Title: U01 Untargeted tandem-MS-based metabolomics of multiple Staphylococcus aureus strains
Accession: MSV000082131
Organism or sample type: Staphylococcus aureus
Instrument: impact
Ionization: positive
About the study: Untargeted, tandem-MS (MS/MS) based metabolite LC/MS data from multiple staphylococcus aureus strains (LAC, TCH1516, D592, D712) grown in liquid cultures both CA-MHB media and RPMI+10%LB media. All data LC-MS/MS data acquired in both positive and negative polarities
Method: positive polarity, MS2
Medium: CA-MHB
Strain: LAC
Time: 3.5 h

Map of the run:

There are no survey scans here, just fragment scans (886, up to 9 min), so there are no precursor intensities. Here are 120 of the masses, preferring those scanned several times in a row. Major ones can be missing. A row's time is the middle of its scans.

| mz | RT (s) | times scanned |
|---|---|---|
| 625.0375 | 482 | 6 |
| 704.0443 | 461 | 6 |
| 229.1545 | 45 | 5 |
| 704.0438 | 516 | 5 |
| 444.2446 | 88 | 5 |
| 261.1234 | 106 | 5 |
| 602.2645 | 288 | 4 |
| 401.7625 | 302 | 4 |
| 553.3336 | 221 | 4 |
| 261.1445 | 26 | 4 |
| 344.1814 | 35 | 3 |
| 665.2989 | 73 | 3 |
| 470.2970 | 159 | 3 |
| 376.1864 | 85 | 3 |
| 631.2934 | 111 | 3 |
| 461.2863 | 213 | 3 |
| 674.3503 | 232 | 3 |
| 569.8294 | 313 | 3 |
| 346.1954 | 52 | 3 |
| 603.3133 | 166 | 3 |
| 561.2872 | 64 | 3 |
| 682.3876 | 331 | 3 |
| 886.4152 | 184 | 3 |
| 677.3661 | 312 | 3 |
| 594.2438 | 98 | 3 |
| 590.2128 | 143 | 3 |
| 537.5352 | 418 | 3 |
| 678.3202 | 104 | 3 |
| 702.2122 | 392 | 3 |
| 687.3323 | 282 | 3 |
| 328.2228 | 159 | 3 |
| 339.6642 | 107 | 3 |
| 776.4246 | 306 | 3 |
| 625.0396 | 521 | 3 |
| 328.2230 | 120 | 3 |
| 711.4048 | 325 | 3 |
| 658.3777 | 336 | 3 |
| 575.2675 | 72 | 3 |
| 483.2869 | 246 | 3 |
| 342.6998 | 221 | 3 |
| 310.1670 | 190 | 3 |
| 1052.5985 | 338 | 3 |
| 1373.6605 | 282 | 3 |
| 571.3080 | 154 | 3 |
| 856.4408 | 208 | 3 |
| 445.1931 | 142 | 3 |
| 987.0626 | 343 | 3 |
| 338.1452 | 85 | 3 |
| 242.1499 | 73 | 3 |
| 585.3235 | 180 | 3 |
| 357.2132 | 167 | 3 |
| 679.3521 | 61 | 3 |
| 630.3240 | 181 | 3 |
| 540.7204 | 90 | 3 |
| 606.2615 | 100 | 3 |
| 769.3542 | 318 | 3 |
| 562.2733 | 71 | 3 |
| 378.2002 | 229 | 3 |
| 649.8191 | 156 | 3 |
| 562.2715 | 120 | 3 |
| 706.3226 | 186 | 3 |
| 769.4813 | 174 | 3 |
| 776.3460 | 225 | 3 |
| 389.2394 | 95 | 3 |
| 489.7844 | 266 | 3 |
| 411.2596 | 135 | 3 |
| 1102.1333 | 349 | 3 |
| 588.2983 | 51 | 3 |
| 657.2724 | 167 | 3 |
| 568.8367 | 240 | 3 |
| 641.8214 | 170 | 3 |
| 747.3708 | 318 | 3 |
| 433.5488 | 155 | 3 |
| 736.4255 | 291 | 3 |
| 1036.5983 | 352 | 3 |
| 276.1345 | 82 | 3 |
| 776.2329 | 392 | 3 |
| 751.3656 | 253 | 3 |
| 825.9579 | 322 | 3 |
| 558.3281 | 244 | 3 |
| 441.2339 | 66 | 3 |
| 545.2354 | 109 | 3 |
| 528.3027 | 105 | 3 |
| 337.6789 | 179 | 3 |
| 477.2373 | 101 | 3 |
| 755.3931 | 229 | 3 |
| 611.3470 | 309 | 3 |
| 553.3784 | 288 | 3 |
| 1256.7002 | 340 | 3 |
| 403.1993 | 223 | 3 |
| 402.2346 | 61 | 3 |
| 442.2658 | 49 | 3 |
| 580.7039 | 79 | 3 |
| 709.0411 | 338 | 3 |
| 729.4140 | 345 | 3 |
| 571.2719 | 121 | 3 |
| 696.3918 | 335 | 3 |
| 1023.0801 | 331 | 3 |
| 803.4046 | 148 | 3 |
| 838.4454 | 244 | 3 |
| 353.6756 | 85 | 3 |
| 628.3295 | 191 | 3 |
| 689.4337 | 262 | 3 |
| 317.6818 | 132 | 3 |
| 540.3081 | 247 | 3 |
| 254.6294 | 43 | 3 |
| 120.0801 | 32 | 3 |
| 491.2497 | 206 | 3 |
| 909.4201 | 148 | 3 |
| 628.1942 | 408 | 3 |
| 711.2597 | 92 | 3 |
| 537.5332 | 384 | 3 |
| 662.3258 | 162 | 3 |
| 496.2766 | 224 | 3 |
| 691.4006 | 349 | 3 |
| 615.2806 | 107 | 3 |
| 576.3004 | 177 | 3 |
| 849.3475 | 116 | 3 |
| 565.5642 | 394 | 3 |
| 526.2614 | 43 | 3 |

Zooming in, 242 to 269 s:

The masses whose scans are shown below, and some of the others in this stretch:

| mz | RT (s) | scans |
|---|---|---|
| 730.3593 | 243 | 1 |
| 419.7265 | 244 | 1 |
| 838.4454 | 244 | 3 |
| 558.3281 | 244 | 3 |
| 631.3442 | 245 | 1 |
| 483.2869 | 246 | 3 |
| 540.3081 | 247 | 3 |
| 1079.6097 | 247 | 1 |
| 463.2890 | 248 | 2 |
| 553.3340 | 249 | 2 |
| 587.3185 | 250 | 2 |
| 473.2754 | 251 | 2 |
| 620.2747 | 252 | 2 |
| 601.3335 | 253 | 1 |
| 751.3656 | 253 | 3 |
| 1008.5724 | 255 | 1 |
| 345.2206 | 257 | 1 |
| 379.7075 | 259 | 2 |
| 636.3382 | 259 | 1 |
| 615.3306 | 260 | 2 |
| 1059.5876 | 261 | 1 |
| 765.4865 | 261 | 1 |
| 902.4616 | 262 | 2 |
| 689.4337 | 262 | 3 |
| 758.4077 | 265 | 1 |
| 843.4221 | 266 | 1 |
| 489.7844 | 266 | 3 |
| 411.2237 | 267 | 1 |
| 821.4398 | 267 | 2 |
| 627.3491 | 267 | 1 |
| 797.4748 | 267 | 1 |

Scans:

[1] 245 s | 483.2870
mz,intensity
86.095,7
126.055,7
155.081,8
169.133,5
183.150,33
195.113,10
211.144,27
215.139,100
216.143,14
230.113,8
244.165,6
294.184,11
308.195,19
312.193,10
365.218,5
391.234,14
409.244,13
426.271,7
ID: Low-mass fragments fit 126.055 C6H8NO2+, 86.095 C5H12N+.

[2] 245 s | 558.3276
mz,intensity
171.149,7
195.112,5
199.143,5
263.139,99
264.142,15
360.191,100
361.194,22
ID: [M+H]+ of C29H43N5O6; probably CC(C)C(N)C(=O)NC(C(=O)N1CCCC1C(=O)N1CCCC1C(=O)NC(Cc1ccccc1)C(=O)O)C(C)C or a near isomer. Likely class: Polypeptides.
Peak assignments:
360.191 C19H26N3O4+
263.139 C14H19N2O3+
199.143 C10H19N2O2+
195.112 C10H15N2O2+
171.149 C9H19N2O+

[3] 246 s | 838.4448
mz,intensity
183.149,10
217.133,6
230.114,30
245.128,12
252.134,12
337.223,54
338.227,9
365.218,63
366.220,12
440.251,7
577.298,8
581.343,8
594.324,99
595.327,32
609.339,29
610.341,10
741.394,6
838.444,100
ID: Tentatively CCC(C)C(NC(=O)C1CCCN1C(=O)CNC(=O)C1CCCN1C(=O)C(Cc1ccccc1)NC(=O)C1CCCN1)C(=O)N1CCCC1C(=O)NC(CC(N)=O)C(=O)O or a related isomer (C41H59N9O10, [M+H]+). Likely class: Peptidomimetics.
Peak assignments:
838.444 C41H60N9O10+ (precursor)
741.394 C36H53N8O9+
252.134 C12H18N3O3+
217.133 C13H17N2O+
183.149 C10H19N2O+

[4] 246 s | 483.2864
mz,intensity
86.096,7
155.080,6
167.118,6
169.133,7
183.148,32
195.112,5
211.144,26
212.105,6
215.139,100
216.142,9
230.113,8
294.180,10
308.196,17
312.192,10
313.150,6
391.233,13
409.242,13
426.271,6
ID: Low-mass fragments fit 167.118 C9H15N2O+, 86.096 C5H12N+.

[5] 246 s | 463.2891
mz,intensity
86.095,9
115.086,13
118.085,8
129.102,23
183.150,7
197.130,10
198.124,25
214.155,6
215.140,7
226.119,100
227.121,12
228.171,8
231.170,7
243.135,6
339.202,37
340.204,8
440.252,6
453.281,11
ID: Low-mass fragments fit 118.085 C5H12NO2+, 115.086 C5H11N2O+, 86.095 C5H12N+.

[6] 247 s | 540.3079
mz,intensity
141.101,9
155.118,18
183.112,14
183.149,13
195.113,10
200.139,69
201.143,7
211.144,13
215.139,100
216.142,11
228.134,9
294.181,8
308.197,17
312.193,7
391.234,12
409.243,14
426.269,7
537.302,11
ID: Formula candidates: C30H42N3O6+, score 0.16; C27H46N3O6S+, score 0.16.

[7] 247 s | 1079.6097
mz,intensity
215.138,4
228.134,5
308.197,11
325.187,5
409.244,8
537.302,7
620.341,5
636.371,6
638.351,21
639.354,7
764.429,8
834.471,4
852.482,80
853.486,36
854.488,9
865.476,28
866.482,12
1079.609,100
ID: Tentatively CCC(C)C(NC(=O)C(N)CC(N)=O)C(=O)N1CCCC1C(=O)N1CCCC1C(=O)NC(CC(C)C)C(=O)NC(C(=O)NC(CCC(N)=O)C(=O)NC(C(=O)N1CCCC1C(=O)NC(C(=O)O)C(C)C)C(C)O)C(C)O or a related isomer (C49H82N12O15, [M+H]+). Likely class: Polypeptides.
Chance of each structure for C49H82N12O15 [M+H]+:
34% CCC(C)C(NC(=O)C(N)CC(N)=O)C(=O)N1CCCC1C(=O)N1CCCC1C(=O)NC(CC(C)C)C(=O)NC(C(=O)NC(CCC(N)=O)C(=O)NC(C(=O)N1CCCC1C(=O)NC(C(=O)O)C(C)C)C(C)O)C(C)O
3% CC(C)CC(NC(=O)C1CCCN1C(=O)C1CCCN1C(=O)C(CC(C)C)NC(=O)C(N)CC(N)=O)C(=O)NC(C(=O)NC(CCC(N)=O)C(=O)NC(C(=O)N1CCCC1C(=O)NC(C(=O)O)C(C)C)C(C)O)C(C)O (in silico)
63% other
Peak assignments:
1079.609 C49H83N12O15+ (precursor)
228.134 C10H18N3O3+
215.138 C10H19N2O3+

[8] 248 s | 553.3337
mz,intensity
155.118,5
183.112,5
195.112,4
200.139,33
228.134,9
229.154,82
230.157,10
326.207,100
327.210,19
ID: Tentatively CCC(C)C(NC(=O)C(N)CC(N)=O)C(=O)N1CCCC1C(=O)N1CCCC1C(=O)NC(CC(C)C)C(=O)O or a related isomer (C26H44N6O7, [M+H]+). Likely class: Polypeptides.
Peak assignments:
326.207 C16H28N3O4+
229.154 C11H21N2O3+
228.134 C10H18N3O3+
200.139 C9H18N3O2+
195.112 C10H15N2O2+
183.112 C9H15N2O2+
155.118 C8H15N2O+

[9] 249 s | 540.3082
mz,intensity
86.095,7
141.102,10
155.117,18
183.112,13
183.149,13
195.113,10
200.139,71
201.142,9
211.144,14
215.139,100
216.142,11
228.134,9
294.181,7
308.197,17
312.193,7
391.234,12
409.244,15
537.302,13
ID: Low-mass fragments fit 86.095 C5H12N+.

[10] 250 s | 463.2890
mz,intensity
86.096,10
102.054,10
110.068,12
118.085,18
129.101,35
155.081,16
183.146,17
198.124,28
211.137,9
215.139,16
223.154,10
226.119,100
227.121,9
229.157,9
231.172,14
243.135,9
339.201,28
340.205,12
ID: Ion formula probably C24H39N4O5+. This spectrum alone may not be enough to confirm it.
Peak assignments:
339.201 C16H27N4O4+
229.157 C16H21O+
215.139 C10H19N2O3+
211.137 C6H19N4O4+
198.124 C9H16N3O2+
155.081 C7H11N2O2+
129.101 C6H13N2O+
102.054 C4H8NO2+
86.096 C5H12N+

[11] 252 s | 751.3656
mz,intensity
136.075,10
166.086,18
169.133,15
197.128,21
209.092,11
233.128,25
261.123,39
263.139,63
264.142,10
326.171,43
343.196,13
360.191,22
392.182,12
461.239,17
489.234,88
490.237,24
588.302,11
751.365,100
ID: [M+H]+ of C38H50N6O10; probably CC(C)C(NC(=O)C1CCCN1C(=O)C(N)Cc1ccc(O)cc1)C(=O)NC(CCC(=O)O)C(=O)N1CCCC1C(=O)NC(Cc1ccccc1)C(=O)O or a near isomer. Likely class: Carboxylic acids and derivatives.
Peak assignments:
751.365 C38H51N6O10+ (precursor)
263.139 C14H19N2O3+
261.123 C14H17N2O3+
233.128 C13H17N2O2+
209.092 C10H13N2O3+
197.128 C10H17N2O2+
169.133 C9H17N2O+
166.086 C9H12NO2+
136.075 C8H10NO+

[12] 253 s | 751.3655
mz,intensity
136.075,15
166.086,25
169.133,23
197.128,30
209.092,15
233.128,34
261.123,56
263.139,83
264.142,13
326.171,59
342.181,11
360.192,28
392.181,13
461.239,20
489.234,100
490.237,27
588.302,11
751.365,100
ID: [M+H]+ of C38H50N6O10; probably CC(C)C(NC(=O)C1CCCN1C(=O)C(N)Cc1ccc(O)cc1)C(=O)NC(CCC(=O)O)C(=O)N1CCCC1C(=O)NC(Cc1ccccc1)C(=O)O or a near isomer. Likely class: Carboxylic acids and derivatives.
Peak assignments:
751.365 C38H51N6O10+ (precursor)
263.139 C14H19N2O3+
261.123 C14H17N2O3+
233.128 C13H17N2O2+
209.092 C10H13N2O3+
197.128 C10H17N2O2+
169.133 C9H17N2O+
166.086 C9H12NO2+
136.075 C8H10NO+

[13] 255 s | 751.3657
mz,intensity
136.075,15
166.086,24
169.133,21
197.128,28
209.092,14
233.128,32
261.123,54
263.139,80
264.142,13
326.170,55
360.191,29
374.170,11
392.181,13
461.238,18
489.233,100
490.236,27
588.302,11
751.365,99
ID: [M+H]+ of C38H50N6O10; probably CC(C)C(NC(=O)C1CCCN1C(=O)C(N)Cc1ccc(O)cc1)C(=O)NC(CCC(=O)O)C(=O)N1CCCC1C(=O)NC(Cc1ccccc1)C(=O)O or a near isomer. Likely class: Carboxylic acids and derivatives.
Peak assignments:
751.365 C38H51N6O10+ (precursor)
326.170 C15H24N3O5+
263.139 C14H19N2O3+
261.123 C14H17N2O3+
233.128 C13H17N2O2+
209.092 C10H13N2O3+
197.128 C10H17N2O2+
169.133 C9H17N2O+
166.086 C9H12NO2+
136.075 C8H10NO+

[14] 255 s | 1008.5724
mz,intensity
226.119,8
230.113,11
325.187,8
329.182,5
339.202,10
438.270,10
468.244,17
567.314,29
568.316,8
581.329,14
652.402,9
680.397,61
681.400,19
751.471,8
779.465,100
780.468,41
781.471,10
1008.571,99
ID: Tentatively CCC(C)C(NC(=O)C(CCC(=O)O)NC(=O)C(CC(C)C)NC(=O)C(CCC(N)=O)NC(=O)C1CCCN1C(=O)C(N)C(C)C)C(=O)NC(C(=O)N1CCCC1C(=O)NC(CC(N)=O)C(=O)O)C(C)C or a related isomer (C46H77N11O14, [M+H]+).

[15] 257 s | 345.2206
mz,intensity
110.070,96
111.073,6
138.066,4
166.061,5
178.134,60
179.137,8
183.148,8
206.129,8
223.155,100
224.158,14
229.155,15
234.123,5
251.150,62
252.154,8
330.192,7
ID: Likely magnesium adduct ion: MgC13H34N2O5Na+.

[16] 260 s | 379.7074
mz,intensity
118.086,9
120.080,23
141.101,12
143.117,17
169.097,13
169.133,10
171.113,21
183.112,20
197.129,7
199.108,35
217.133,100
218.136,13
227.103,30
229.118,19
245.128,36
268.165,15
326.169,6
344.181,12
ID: Low-mass fragments fit 120.080 C8H10N+, 118.086 C5H12NO2+. Possible markers: 120.080 (phenylalanine immonium).

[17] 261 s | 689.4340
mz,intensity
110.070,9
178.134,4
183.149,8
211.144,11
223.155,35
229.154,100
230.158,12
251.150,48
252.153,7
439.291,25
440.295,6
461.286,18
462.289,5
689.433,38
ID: Ion C34H57N8O7+, likely [M+H]+ of C34H56N8O7; structure open.
Chance of each structure for C34H56N8O7 [M+H]+:
28% CC(C)CC(NC(=O)C1CCCN1C(=O)C(CC(C)C)NC(=O)C1CCCN1C(=O)C(CC(C)C)NC(=O)C(N)Cc1cnc[nH]1)C(=O)O
72% other
Peak assignments:
689.433 C34H57N8O7+ (precursor)
251.150 C12H19N4O2+
229.154 C11H21N2O3+
223.155 C11H19N4O+
211.144 C11H19N2O2+
183.149 C10H19N2O+
178.134 C10H16N3+
110.070 C5H8N3+

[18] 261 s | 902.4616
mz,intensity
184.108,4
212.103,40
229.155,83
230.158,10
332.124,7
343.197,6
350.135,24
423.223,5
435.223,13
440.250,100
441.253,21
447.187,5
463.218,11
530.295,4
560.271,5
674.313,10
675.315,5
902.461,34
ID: Tentatively CCC(C)C(NC(=O)C1CCCN1C(=O)C(CC(N)=O)NC(=O)C1CCCN1C(=O)C(NC(=O)C(CC(=O)O)NC(=O)C(CO)NC(=O)C(N)Cc1ccccc1)C(C)CC)C(=O)O or a related isomer (C42H63N9O13, [M+H]+). Likely class: Peptidomimetics.
Chance of each structure for C42H63N9O13 [M+H]+:
28% CCC(C)C(NC(=O)C1CCCN1C(=O)C(CC(N)=O)NC(=O)C1CCCN1C(=O)C(NC(=O)C(CC(=O)O)NC(=O)C(CO)NC(=O)C(N)Cc1ccccc1)C(C)CC)C(=O)O
72% other
Peak assignments:
902.461 C42H64N9O13+ (precursor)
229.155 C11H21N2O3+
212.103 C9H14N3O3+
184.108 C8H14N3O2+

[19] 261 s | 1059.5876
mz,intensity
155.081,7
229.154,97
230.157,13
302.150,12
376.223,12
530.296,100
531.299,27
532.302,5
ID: Composition C54H79N10O12+; not identified further.

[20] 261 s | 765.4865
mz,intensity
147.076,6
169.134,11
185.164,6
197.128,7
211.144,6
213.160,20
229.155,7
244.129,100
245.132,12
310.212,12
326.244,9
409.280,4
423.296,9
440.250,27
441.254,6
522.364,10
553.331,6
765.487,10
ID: Ion C37H65N8O9+, likely [M+H]+ of C37H64N8O9; structure open.
Peak assignments:
765.487 C37H65N8O9+ (precursor)
213.160 C11H21N2O2+
211.144 C11H19N2O2+
197.128 C10H17N2O2+
185.164 C10H21N2O+
169.134 C9H17N2O+
147.076 C5H11N2O3+

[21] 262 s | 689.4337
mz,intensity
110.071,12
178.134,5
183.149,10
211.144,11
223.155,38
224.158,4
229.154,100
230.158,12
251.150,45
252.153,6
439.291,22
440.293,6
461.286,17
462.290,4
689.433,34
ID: Tentatively CC(C)CC(NC(=O)C1CCCN1C(=O)C(CC(C)C)NC(=O)C1CCCN1C(=O)C(CC(C)C)NC(=O)C(N)Cc1cnc[nH]1)C(=O)O or a related isomer (C34H56N8O7, [M+H]+).
Chance of each structure for C34H56N8O7 [M+H]+:
31% CC(C)CC(NC(=O)C1CCCN1C(=O)C(CC(C)C)NC(=O)C1CCCN1C(=O)C(CC(C)C)NC(=O)C(N)Cc1cnc[nH]1)C(=O)O
4% CC(C)CC(N)C(=O)NC(Cc1cnc[nH]1)C(=O)NC(CC(C)C)C(=O)N1CCCC1C(=O)NC(CC(C)C)C(=O)N1CCCC1C(=O)O
65% other
Peak assignments:
689.433 C34H57N8O7+ (precursor)
229.154 C11H21N2O3+
223.155 C11H19N4O+
211.144 C11H19N2O2+
183.149 C10H19N2O+
178.134 C10H16N3+
110.071 C5H8N3+

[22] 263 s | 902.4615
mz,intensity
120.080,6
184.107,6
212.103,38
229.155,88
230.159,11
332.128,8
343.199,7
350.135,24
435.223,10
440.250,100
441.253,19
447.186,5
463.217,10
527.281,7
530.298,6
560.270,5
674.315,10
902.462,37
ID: Tentatively CCC(C)C(NC(=O)C1CCCN1C(=O)C(CC(N)=O)NC(=O)C1CCCN1C(=O)C(NC(=O)C(CC(=O)O)NC(=O)C(CO)NC(=O)C(N)Cc1ccccc1)C(C)CC)C(=O)O or a related isomer (C42H63N9O13, [M+H]+). Likely class: Peptidomimetics.
Chance of each structure for C42H63N9O13 [M+H]+:
28% CCC(C)C(NC(=O)C1CCCN1C(=O)C(CC(N)=O)NC(=O)C1CCCN1C(=O)C(NC(=O)C(CC(=O)O)NC(=O)C(CO)NC(=O)C(N)Cc1ccccc1)C(C)CC)C(=O)O
72% other
Peak assignments:
902.462 C42H64N9O13+ (precursor)
229.155 C11H21N2O3+
212.103 C9H14N3O3+
184.107 C8H14N3O2+
120.080 C8H10N+

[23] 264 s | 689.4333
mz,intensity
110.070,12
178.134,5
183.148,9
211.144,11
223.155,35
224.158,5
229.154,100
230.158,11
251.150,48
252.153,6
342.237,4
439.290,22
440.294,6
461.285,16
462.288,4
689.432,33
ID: Tentatively CC(C)CC(NC(=O)C1CCCN1C(=O)C(CC(C)C)NC(=O)C1CCCN1C(=O)C(CC(C)C)NC(=O)C(N)Cc1cnc[nH]1)C(=O)O or a related isomer (C34H56N8O7, [M+H]+).
Chance of each structure for C34H56N8O7 [M+H]+:
31% CC(C)CC(NC(=O)C1CCCN1C(=O)C(CC(C)C)NC(=O)C1CCCN1C(=O)C(CC(C)C)NC(=O)C(N)Cc1cnc[nH]1)C(=O)O
4% CC(C)CC(N)C(=O)NC(Cc1cnc[nH]1)C(=O)NC(CC(C)C)C(=O)N1CCCC1C(=O)NC(CC(C)C)C(=O)N1CCCC1C(=O)O
65% other
Peak assignments:
689.432 C34H57N8O7+ (precursor)
251.150 C12H19N4O2+
229.154 C11H21N2O3+
223.155 C11H19N4O+
211.144 C11H19N2O2+
183.148 C10H19N2O+
178.134 C10H16N3+
110.070 C5H8N3+

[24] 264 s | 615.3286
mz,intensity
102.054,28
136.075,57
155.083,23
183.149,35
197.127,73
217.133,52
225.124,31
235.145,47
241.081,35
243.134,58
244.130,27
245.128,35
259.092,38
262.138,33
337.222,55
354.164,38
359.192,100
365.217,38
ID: Low-mass fragments fit 102.054 C4H8NO2+.

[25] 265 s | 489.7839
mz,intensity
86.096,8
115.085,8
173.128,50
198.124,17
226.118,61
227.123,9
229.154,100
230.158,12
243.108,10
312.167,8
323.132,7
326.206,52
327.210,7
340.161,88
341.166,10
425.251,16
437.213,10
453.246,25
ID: Low-mass fragments fit 115.085 C5H11N2O+, 86.096 C5H12N+.

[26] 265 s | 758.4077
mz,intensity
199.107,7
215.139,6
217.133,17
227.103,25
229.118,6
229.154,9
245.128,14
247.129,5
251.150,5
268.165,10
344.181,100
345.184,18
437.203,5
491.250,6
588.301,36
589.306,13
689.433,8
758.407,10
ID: Ion C37H56N7O10+, likely [M+H]+ of C37H55N7O10; structure open. Likely class: Carboxylic acids and derivatives.
Chance of each structure for C37H55N7O10 [M+H]+:
22% CC(NC(=O)C(N)C(C)C)C(=O)N1CCCC1C(=O)NC(Cc1ccccc1)C(=O)N1CCCC1C(=O)NC(CCC(=O)O)C(=O)NC(C(=O)O)C(C)C (in silico)
78% other
Peak assignments:
758.407 C37H56N7O10+ (precursor)
268.165 C13H22N3O3+
245.128 C14H17N2O2+
229.154 C11H21N2O3+
217.133 C13H17N2O+
215.139 C10H19N2O3+
199.107 C9H15N2O3+

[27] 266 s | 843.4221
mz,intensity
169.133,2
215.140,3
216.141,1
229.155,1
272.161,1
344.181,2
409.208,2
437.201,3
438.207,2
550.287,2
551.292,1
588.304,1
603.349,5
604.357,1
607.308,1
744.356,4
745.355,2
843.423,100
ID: Ion C38H60N8NaO12+, likely [M+Na]+ of C38H60N8O12; structure open. Another ion of the same compound would help confirm this.
Peak assignments:
843.423 C38H60N8NaO12+ (precursor)
169.133 C9H17N2O+

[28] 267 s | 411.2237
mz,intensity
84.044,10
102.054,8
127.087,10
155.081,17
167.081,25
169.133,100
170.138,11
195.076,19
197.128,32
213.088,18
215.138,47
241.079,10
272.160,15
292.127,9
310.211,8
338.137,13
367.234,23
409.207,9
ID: Formula candidates: C19H31N4O6+, score 0.09. Losses from the precursor: CO2 to 367.234. Low-mass fragments fit 127.087 C6H11N2O+, 102.054 C4H8NO2+.

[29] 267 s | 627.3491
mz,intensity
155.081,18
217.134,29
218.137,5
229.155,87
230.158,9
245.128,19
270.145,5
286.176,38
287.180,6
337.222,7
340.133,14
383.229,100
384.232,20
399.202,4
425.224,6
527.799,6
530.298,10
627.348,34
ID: Ion formula probably C32H47N6O7+. This scan alone may not settle the call.
Chance of each structure for C32H46N6O7 [M+H]+:
24% Isoleucine, L-prolyl-phenylalanyl-prolylglycyl-prolyl-, CCC(C)C(NC(=O)C1CCCN1C(=O)CNC(=O)C1CCCN1C(=O)C(Cc1ccccc1)NC(=O)C1CCCN1)C(=O)O
76% other
Peak assignments:
627.348 C32H47N6O7+ (precursor)
425.224 C21H33N2O7+
399.202 C21H27N4O4+
340.133 C23H18NO2+
270.145 C12H20N3O4+
245.128 C14H17N2O2+
229.155 C11H21N2O3+
217.134 C13H17N2O+
155.081 C7H11N2O2+

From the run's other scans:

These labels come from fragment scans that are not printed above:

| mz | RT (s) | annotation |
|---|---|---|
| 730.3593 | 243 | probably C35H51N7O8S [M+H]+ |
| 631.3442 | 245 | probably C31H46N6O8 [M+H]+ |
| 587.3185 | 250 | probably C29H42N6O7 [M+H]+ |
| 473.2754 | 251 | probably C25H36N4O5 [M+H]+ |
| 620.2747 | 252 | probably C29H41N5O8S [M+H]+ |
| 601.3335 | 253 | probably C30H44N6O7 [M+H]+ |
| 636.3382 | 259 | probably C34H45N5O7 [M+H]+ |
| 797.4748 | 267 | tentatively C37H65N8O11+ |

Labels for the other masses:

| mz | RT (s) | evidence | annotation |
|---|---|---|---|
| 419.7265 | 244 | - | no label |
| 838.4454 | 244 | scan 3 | tentatively CCC(C)C(NC(=O)C1CCCN1C(=O)CNC(=O)C1CCCN1C(=O)C(Cc1ccccc1)NC(=O)C1CCCN1)C(=O)N1CCCC1C(=O)NC(CC(N)=O)C(=O)O or an isomer, C41H59N9O10 [M+H]+ |
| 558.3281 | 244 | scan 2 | likely CC(C)C(N)C(=O)NC(C(=O)N1CCCC1C(=O)N1CCCC1C(=O)NC(Cc1ccccc1)C(=O)O)C(C)C or an isomer, C29H43N5O6 [M+H]+ |
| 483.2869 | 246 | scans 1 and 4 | no label |
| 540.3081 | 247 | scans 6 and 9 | no label |
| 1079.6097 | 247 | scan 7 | tentatively CCC(C)C(NC(=O)C(N)CC(N)=O)C(=O)N1CCCC1C(=O)N1CCCC1C(=O)NC(CC(C)C)C(=O)NC(C(=O)NC(CCC(N)=O)C(=O)NC(C(=O)N1CCCC1C(=O)NC(C(=O)O)C(C)C)C(C)O)C(C)O or an isomer, C49H82N12O15 [M+H]+ |
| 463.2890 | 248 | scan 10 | tentatively C24H39N4O5+ |
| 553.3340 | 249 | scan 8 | tentatively CCC(C)C(NC(=O)C(N)CC(N)=O)C(=O)N1CCCC1C(=O)N1CCCC1C(=O)NC(CC(C)C)C(=O)O or an isomer, C26H44N6O7 [M+H]+ |
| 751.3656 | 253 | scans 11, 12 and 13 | likely CC(C)C(NC(=O)C1CCCN1C(=O)C(N)Cc1ccc(O)cc1)C(=O)NC(CCC(=O)O)C(=O)N1CCCC1C(=O)NC(Cc1ccccc1)C(=O)O or an isomer, C38H50N6O10 [M+H]+ |
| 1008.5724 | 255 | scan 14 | tentatively CCC(C)C(NC(=O)C(CCC(=O)O)NC(=O)C(CC(C)C)NC(=O)C(CCC(N)=O)NC(=O)C1CCCN1C(=O)C(N)C(C)C)C(=O)NC(C(=O)N1CCCC1C(=O)NC(CC(N)=O)C(=O)O)C(C)C or an isomer, C46H77N11O14 [M+H]+ |
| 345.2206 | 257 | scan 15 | probably a magnesium adduct ion |
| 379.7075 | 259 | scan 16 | no label |
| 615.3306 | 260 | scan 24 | no label |
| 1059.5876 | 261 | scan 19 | probably C54H79N10O12+ |
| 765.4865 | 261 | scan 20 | probably C37H64N8O9 [M+H]+ |
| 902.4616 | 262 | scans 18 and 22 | tentatively CCC(C)C(NC(=O)C1CCCN1C(=O)C(CC(N)=O)NC(=O)C1CCCN1C(=O)C(NC(=O)C(CC(=O)O)NC(=O)C(CO)NC(=O)C(N)Cc1ccccc1)C(C)CC)C(=O)O or an isomer, C42H63N9O13 [M+H]+ |
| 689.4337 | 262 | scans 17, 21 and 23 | tentatively CC(C)CC(NC(=O)C1CCCN1C(=O)C(CC(C)C)NC(=O)C1CCCN1C(=O)C(CC(C)C)NC(=O)C(N)Cc1cnc[nH]1)C(=O)O or an isomer, C34H56N8O7 [M+H]+ |
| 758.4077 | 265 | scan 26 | probably C37H55N7O10 [M+H]+ |
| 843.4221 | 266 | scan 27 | probably C38H60N8O12 [M+Na]+ |
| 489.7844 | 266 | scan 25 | no label |
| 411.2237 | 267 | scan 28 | no label |
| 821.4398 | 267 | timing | probably [M+H]+ of the molecule that gives 843.4221 (C38H60N8O12) |
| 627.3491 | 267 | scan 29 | tentatively C32H47N6O7+ |

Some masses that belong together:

- At 266 s, 2 masses probably come from one molecule, C38H60N8O12: 843.4221 [M+Na]+ and 821.4398 [M+H]+.